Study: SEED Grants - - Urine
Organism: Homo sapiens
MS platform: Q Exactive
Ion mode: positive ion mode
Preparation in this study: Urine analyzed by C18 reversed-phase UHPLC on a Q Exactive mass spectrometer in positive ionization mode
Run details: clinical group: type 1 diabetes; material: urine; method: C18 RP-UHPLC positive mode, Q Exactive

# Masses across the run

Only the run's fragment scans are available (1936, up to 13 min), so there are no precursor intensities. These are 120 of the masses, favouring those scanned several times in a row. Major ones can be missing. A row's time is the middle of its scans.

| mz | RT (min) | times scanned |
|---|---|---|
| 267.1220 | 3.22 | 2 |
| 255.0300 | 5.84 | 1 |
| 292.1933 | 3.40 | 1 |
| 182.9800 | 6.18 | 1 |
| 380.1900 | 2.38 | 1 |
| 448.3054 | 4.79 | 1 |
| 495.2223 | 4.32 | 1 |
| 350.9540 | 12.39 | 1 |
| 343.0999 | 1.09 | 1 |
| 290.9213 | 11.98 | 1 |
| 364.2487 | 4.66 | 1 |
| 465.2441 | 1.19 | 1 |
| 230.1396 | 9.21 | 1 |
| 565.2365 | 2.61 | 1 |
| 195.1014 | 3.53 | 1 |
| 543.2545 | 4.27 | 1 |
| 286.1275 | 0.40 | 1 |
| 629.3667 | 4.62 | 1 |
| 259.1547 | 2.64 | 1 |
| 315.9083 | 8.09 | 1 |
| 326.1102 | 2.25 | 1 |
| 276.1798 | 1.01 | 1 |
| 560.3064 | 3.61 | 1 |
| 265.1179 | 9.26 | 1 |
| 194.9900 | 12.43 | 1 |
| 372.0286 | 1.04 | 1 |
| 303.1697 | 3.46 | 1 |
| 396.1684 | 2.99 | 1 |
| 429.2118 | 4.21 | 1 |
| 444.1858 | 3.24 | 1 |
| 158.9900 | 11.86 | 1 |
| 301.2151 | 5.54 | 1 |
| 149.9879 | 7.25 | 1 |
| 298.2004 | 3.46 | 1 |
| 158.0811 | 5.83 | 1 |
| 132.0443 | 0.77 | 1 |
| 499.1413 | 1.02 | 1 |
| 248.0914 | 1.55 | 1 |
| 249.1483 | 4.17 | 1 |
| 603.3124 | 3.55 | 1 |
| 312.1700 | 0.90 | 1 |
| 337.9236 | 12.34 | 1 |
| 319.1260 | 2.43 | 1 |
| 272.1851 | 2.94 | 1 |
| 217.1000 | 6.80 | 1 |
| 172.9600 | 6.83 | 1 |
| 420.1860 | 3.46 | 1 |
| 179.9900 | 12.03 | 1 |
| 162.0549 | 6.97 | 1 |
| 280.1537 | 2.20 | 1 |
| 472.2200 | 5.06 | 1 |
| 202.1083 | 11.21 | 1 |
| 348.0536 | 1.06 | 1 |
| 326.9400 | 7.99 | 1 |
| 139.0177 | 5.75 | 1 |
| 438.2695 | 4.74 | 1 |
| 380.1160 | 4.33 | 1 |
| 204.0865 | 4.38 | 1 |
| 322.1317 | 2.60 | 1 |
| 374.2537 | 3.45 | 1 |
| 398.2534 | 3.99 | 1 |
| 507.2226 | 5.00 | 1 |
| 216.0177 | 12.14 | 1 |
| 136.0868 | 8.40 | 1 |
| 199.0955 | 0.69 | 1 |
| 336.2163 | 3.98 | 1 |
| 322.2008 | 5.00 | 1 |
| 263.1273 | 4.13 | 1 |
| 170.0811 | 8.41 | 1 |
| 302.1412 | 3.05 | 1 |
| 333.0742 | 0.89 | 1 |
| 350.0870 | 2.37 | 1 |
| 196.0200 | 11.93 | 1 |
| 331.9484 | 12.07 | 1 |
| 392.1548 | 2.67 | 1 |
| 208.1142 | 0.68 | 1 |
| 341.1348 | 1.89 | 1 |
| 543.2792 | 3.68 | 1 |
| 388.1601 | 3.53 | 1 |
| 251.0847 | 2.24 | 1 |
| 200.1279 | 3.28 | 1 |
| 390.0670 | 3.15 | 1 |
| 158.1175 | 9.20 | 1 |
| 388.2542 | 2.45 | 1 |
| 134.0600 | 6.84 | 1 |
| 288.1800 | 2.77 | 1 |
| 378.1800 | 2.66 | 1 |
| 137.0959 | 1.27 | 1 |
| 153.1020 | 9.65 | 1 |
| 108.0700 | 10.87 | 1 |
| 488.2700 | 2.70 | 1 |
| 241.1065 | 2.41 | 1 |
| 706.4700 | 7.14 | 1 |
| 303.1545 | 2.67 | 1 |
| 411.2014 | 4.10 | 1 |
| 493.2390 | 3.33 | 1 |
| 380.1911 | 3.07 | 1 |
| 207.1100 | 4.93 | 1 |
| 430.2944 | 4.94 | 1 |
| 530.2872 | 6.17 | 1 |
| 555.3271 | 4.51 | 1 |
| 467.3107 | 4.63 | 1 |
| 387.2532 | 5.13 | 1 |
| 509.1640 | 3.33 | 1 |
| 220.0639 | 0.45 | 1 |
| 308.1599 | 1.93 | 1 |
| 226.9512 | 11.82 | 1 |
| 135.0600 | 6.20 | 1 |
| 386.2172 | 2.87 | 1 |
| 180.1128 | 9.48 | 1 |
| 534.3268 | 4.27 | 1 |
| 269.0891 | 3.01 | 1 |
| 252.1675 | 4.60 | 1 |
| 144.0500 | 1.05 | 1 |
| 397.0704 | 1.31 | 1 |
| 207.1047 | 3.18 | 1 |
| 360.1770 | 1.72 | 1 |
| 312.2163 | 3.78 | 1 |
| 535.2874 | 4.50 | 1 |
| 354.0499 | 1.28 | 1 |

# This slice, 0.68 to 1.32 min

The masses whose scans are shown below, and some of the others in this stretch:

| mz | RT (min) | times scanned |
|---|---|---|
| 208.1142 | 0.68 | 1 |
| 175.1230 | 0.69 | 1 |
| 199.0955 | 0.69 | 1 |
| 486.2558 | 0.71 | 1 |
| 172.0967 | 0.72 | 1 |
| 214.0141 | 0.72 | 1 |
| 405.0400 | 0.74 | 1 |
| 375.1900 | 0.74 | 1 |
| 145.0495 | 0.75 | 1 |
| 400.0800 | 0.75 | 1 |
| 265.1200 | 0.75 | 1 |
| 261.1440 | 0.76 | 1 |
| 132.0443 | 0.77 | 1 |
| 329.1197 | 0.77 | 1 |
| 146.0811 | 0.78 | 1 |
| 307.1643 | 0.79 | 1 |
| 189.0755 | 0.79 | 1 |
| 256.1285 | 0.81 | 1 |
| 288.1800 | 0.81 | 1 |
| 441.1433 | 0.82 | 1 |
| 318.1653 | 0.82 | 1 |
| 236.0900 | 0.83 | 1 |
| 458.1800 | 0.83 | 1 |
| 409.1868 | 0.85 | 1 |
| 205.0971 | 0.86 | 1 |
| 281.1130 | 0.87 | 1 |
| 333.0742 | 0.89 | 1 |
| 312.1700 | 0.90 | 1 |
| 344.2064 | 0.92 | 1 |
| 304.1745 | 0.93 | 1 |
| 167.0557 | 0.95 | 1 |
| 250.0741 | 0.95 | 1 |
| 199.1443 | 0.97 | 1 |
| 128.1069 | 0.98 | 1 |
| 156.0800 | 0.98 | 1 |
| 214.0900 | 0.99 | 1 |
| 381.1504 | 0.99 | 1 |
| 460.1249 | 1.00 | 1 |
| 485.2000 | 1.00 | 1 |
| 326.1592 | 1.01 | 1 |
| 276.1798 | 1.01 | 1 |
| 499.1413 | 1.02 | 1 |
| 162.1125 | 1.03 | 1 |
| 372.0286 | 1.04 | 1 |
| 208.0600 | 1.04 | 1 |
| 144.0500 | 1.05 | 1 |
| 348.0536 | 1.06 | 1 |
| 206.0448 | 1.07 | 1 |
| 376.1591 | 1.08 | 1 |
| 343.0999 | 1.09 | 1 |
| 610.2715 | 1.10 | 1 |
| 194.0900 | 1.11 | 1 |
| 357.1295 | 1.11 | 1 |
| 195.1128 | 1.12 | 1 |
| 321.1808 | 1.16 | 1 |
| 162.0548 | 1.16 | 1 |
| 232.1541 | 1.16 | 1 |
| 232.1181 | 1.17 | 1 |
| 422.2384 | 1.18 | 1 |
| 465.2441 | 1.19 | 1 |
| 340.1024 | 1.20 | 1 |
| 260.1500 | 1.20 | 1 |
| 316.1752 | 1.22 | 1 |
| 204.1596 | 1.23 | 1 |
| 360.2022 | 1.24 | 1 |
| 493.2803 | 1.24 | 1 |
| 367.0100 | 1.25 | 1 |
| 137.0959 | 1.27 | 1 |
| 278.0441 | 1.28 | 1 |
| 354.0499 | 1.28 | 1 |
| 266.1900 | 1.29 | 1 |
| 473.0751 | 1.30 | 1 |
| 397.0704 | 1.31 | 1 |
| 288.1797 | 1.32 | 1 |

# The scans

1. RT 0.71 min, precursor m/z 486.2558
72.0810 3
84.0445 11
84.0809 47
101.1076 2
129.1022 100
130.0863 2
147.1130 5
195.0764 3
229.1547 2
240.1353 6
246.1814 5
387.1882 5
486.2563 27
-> The ion is C21H36N5O8+.

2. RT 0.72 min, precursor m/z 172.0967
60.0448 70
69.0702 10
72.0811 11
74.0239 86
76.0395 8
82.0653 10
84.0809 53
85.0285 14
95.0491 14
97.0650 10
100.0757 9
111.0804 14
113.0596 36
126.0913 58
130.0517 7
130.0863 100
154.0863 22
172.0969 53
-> Likely formula C8H13NO3 ([M+H]+, ion C8H14NO3+).

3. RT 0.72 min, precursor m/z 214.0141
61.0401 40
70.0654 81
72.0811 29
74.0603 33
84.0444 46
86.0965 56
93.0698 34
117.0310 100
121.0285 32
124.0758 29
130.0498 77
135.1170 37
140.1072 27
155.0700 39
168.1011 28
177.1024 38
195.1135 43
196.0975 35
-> Formula: undetermined. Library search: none.

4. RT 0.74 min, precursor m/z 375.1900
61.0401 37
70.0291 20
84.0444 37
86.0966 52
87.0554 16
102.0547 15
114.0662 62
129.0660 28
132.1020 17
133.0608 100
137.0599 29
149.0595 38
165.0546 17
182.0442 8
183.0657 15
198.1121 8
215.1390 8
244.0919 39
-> By mass alone: 129.0660 C5H9N2O2+, 114.0662 C4H8N3O+, 86.0966 C5H12N+, 84.0444 C4H6NO+, 70.0291 C3H4NO+. Possible markers: 86.0966 (leucine or isoleucine immonium), 84.0444 (glutamate or glutamine fragment). Formula: undetermined. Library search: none.

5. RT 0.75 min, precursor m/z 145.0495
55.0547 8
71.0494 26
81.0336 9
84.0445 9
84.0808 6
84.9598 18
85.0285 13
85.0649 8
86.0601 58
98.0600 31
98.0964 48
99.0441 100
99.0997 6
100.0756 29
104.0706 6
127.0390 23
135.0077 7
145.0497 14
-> Neutral losses: H2O to 127.0390, CH2O2 to 99.0441, C2H4O2 to 85.0285, C2H2O3 to 71.0494. The ion is C6H9O4+.

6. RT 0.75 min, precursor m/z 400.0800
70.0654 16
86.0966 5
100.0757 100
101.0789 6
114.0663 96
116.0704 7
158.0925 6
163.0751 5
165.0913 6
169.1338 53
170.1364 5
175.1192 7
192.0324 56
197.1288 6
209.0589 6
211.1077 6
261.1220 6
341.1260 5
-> By mass alone: 169.1338 C9H17N2O+, 116.0704 C5H10NO2+, 114.0663 C4H8N3O+, 100.0757 C5H10NO+, 70.0654 C4H8N+. Possible markers: 70.0654 (proline immonium). Tentative formulas, best first: C15H18N3O8S+ 0.77. If right, neutral C15H17N3O8S, [M+H]+. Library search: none.

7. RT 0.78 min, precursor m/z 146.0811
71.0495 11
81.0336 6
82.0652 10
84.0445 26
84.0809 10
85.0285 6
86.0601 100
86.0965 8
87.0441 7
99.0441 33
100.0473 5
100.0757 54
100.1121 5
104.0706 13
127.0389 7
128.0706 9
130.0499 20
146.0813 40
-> Likely formula C6H11NO3 ([M+H]+, ion C6H12NO3+).

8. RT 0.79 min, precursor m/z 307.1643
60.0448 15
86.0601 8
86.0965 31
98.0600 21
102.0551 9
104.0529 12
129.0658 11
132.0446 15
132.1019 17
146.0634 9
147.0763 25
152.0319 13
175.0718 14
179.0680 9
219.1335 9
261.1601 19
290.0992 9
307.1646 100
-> Neutral losses: CH2O2 to 261.1601. By mass alone: 147.0763 C5H11N2O3+, 132.1019 C6H14NO2+, 98.0600 C5H8NO+, 86.0965 C5H12N+, 60.0448 C2H6NO+. Possible markers: 86.0965 (leucine or isoleucine immonium). Tentative formulas, best first: C16H23N2O4+ 0.67. If right, neutral C16H22N2O4, [M+H]+. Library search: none.

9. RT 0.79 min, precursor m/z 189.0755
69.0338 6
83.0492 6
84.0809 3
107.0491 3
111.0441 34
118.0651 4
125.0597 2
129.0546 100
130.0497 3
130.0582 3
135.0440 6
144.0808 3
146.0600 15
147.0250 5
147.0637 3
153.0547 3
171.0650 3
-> Neutral losses: C2H4O2 to 129.0546. Likely formula C8H12O5 ([M+H]+, ion C8H13O5+).
Chance of each structure for C8H12O5 [M+H]+: 0.41 2-[(2S,5R)-5-(carboxymethyl)oxolan-2-yl]acetic acid, O=C(O)CC1CCC(CC(=O)O)O1 | 0.59 not listed

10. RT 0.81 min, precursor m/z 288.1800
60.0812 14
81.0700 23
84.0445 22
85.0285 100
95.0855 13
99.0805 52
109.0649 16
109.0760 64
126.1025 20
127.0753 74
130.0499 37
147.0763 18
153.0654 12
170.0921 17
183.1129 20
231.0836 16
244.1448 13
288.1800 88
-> acylcarnitine; CAR 7:1;O; C14H25NO5; [M+H]+.

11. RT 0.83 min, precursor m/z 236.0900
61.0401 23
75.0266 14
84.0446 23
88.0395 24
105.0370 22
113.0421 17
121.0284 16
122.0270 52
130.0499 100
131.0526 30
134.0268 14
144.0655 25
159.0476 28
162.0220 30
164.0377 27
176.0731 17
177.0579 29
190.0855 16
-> Neutral losses: CH2O2 to 190.0855. Tentative composition C12H14NO4+. Much of the strong signal is not assigned to this ion.

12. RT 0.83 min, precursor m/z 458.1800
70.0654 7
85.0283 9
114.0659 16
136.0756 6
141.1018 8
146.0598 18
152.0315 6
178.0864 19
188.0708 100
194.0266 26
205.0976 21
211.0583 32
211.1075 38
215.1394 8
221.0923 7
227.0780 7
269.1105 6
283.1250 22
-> By mass alone: 136.0756 C8H10NO+, 114.0659 C4H8N3O+, 85.0283 C4H5O2+, 70.0654 C4H8N+. Formula: undetermined. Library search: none.

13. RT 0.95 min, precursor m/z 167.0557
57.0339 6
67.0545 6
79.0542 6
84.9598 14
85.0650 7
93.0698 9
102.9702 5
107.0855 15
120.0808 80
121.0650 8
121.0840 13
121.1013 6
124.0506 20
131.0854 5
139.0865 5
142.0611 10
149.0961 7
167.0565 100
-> Neutral losses: HNCO to 124.0506. Likely formula C6H6N4O2 ([M+H]+, ion C6H7N4O2+).

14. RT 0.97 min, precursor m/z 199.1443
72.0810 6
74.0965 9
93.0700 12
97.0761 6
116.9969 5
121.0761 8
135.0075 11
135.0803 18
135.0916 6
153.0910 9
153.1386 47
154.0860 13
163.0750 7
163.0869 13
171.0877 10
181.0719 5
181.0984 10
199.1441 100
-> Neutral losses: C2H7N to 154.0860, CH2O2 to 153.1386. The ion is C10H19N2O2+.

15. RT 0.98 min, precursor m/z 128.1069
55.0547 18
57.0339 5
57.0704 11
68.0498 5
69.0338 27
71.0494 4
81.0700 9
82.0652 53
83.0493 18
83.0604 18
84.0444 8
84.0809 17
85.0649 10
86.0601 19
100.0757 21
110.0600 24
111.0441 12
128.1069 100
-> Neutral losses: C2H4 to 100.0757, C3H6 to 86.0601, C2H6O to 82.0652, C3H9N to 69.0338. Likely formula C7H13NO ([M+H]+, ion C7H14NO+).

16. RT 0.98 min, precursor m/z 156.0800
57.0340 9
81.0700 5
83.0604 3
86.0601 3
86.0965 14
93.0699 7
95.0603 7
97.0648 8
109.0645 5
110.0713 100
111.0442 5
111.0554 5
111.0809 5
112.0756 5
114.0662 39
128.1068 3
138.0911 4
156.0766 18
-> By mass alone: 97.0648 C6H9O+, 93.0699 C7H9+. Formula: undetermined. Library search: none.

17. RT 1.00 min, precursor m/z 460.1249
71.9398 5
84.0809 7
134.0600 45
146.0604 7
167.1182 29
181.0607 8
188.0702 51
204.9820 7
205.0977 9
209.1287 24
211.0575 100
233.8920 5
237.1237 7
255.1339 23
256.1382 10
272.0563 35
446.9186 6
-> By mass alone: 167.1182 C9H15N2O+, 84.0809 C5H10N+. Formula: undetermined. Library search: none.

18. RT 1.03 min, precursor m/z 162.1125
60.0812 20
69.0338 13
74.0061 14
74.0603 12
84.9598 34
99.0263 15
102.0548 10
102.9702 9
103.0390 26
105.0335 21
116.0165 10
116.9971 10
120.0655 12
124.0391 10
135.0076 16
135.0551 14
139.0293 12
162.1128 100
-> Neutral losses: C3H6 to 120.0655, C3H9N to 103.0390. Tentative composition C7H16NO3+.

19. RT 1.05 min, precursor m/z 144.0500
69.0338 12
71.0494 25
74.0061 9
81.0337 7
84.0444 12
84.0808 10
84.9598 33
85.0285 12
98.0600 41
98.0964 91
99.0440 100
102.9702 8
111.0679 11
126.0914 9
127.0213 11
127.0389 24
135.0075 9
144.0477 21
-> Likely formula C6H9NOS ([M+H]+, ion C6H10NOS+).

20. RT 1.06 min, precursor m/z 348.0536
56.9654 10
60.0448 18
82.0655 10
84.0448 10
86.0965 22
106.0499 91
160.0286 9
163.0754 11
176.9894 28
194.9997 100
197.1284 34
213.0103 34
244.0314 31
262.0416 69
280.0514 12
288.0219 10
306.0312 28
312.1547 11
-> By mass alone: 106.0499 C3H8NO3+, 86.0965 C5H12N+, 84.0448 C4H6NO+, 82.0655 C5H8N+, 60.0448 C2H6NO+. Possible markers: 86.0965 (leucine or isoleucine immonium). Formula: undetermined. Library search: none.

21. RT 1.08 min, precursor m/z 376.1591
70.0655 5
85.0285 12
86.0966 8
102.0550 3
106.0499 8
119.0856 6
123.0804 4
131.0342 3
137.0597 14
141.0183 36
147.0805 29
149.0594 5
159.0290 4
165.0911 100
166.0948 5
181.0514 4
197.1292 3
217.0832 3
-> Likely formula C16H22O9 ([M+NH4]+, ion C16H26NO9+).

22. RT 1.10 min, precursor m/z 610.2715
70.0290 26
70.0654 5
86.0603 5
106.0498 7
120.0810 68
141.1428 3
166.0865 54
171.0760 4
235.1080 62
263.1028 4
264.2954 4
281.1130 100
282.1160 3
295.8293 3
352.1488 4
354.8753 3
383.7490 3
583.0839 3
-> Likely formula C27H39N5O11 ([M+H]+, ion C27H40N5O11+).

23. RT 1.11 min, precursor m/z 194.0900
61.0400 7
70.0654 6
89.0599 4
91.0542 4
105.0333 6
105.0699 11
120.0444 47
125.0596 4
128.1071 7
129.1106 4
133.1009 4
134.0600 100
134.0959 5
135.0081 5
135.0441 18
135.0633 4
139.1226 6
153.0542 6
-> By mass alone: 70.0654 C4H8N+. Formula: undetermined. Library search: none.

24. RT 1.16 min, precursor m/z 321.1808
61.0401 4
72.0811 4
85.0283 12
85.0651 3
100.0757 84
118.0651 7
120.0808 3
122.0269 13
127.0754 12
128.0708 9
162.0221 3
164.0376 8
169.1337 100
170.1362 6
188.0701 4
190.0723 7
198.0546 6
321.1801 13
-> By mass alone: 169.1337 C9H17N2O+, 128.0708 C6H10NO2+, 127.0754 C7H11O2+, 100.0757 C5H10NO+, 85.0283 C4H5O2+. Tentative formulas, best first: C17H25N2O4+ 0.28. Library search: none.

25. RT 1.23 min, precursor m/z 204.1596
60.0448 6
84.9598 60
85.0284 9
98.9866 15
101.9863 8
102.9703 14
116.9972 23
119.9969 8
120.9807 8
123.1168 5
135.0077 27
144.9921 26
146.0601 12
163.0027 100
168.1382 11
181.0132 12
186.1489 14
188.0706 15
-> Neutral losses: H2O to 186.1489, 2 H2O to 168.1382. Likely formula C10H21NO3 ([M+H]+, ion C10H22NO3+). Much of the strong signal is not assigned to this ion.

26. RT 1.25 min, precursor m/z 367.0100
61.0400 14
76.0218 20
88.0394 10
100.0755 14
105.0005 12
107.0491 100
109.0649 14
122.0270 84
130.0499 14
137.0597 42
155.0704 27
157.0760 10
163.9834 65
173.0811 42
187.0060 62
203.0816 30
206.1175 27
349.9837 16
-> Neutral losses: NH3 to 349.9837. By mass alone: 155.0704 C8H11O3+, 130.0499 C5H8NO3+, 109.0649 C7H9O+, 107.0491 C7H7O+, 100.0755 C5H10NO+. Tentative formulas, best first: C15H16BrN2O2S+ 0.13. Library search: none.

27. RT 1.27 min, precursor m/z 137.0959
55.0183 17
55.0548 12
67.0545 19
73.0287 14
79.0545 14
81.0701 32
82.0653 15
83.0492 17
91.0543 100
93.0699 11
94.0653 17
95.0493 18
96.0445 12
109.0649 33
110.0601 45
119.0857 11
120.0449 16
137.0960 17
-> Neutral losses: H2O to 119.0857, C2H4 to 109.0649, C3H6 to 95.0493, C2H6O to 91.0543. The ion is C9H13O+. This scan alone may not settle the call.

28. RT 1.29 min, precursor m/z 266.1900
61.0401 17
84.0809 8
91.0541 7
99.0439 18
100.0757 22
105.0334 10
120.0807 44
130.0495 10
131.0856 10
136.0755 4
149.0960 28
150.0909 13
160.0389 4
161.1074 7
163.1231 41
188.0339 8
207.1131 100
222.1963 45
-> By mass alone: 131.0856 C10H11+, 120.0807 C8H10N+, 91.0541 C7H7+, 84.0809 C5H10N+. Possible markers: 120.0807 (phenylalanine immonium). Formula: undetermined. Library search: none.

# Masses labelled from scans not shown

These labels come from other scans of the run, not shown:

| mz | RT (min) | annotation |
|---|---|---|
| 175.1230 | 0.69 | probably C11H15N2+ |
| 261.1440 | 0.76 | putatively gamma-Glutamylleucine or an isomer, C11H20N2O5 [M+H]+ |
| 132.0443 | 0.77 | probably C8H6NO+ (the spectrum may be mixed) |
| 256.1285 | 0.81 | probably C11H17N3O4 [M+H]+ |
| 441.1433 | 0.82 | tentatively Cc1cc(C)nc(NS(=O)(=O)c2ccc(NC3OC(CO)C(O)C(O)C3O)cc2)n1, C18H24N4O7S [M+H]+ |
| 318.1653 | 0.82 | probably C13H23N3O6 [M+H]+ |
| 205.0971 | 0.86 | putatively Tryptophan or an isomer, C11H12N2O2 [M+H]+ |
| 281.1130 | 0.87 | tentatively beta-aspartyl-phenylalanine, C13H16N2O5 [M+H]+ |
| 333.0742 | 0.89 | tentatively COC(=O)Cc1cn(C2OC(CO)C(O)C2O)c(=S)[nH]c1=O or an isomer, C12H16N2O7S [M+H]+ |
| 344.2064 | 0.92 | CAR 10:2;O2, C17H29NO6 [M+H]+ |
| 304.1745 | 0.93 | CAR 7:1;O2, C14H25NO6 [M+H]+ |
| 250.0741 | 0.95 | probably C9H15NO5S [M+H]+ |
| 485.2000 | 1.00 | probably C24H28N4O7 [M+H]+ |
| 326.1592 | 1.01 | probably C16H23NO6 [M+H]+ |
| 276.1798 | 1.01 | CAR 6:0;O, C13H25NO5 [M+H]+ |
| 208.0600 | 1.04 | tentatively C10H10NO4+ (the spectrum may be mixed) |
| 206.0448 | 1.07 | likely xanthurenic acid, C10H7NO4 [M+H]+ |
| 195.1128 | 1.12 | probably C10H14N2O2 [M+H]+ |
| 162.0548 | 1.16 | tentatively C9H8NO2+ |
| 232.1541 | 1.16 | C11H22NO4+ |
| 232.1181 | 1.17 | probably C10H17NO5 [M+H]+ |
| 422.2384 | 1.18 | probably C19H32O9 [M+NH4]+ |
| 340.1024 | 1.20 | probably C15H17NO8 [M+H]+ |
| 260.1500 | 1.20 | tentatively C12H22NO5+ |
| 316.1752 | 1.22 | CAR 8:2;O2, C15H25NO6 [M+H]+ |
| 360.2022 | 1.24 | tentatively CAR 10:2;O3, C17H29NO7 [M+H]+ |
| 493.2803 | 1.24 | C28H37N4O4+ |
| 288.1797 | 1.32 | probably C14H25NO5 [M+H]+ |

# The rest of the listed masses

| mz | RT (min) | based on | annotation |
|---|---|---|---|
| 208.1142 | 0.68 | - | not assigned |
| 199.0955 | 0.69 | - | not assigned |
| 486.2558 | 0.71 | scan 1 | C21H36N5O8+ |
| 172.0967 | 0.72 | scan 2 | probably C8H13NO3 [M+H]+ |
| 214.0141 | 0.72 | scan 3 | not assigned |
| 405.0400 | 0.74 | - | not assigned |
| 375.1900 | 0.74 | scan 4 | not assigned |
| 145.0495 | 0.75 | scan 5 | probably C6H9O4+ |
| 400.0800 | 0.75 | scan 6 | not assigned |
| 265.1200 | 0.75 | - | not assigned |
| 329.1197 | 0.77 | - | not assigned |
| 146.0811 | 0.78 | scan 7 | probably C6H11NO3 [M+H]+ |
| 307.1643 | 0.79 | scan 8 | not assigned |
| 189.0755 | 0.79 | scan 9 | probably C8H12O5 [M+H]+ |
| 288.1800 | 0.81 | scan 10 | CAR 7:1;O, C14H25NO5 [M+H]+ |
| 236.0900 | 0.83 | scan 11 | tentatively C12H14NO4+ (the spectrum may be mixed) |
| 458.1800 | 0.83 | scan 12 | not assigned |
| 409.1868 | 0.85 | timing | probably [2M+H]+ of the molecule that gives 205.0971 (putatively Tryptophan or an isomer) |
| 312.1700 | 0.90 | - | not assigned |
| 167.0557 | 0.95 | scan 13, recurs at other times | probably C6H6N4O2 [M+H]+ (perhaps background, or a peak's tail) |
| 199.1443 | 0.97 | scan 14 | C10H19N2O2+ |
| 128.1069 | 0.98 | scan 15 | probably C7H13NO [M+H]+ |
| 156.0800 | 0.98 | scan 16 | not assigned |
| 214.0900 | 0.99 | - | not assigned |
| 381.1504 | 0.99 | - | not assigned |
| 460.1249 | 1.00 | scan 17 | not assigned |
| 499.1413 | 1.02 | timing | probably [2M+H]+ of the molecule that gives 250.0741 (C9H15NO5S) |
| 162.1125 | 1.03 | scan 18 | tentatively C7H16NO3+ |
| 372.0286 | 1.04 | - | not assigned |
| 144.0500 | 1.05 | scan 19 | probably C6H9NOS [M+H]+ |
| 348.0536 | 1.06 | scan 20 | not assigned |
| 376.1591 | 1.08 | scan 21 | probably C16H22O9 [M+NH4]+ |
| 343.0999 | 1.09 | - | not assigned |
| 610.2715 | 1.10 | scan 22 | probably C27H39N5O11 [M+H]+ |
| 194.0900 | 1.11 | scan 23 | not assigned |
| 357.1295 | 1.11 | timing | probably [M+NH4]+ of the molecule that gives 340.1024 (C15H17NO8) |
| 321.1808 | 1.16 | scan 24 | not assigned |
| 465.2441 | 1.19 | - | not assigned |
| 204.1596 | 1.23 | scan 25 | probably C10H21NO3 [M+H]+ (the spectrum may be mixed) |
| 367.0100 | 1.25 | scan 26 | not assigned |
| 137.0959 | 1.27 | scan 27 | probably C9H13O+ |
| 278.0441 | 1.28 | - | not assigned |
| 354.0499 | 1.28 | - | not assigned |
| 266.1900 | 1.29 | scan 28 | not assigned |
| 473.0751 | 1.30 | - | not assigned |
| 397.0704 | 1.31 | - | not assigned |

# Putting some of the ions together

- At 0.86 min, 2 masses probably come from one molecule, putatively Tryptophan or an isomer (C11H12N2O2): 205.0971 [M+H]+ and 409.1868 [2M+H]+.
- At 0.95 min, 2 masses probably come from one molecule, C9H15NO5S: 250.0741 [M+H]+ and 499.1413 [2M+H]+.
- At 1.20 min, 2 masses probably come from one molecule, C15H17NO8: 340.1024 [M+H]+ and 357.1295 [M+NH4]+.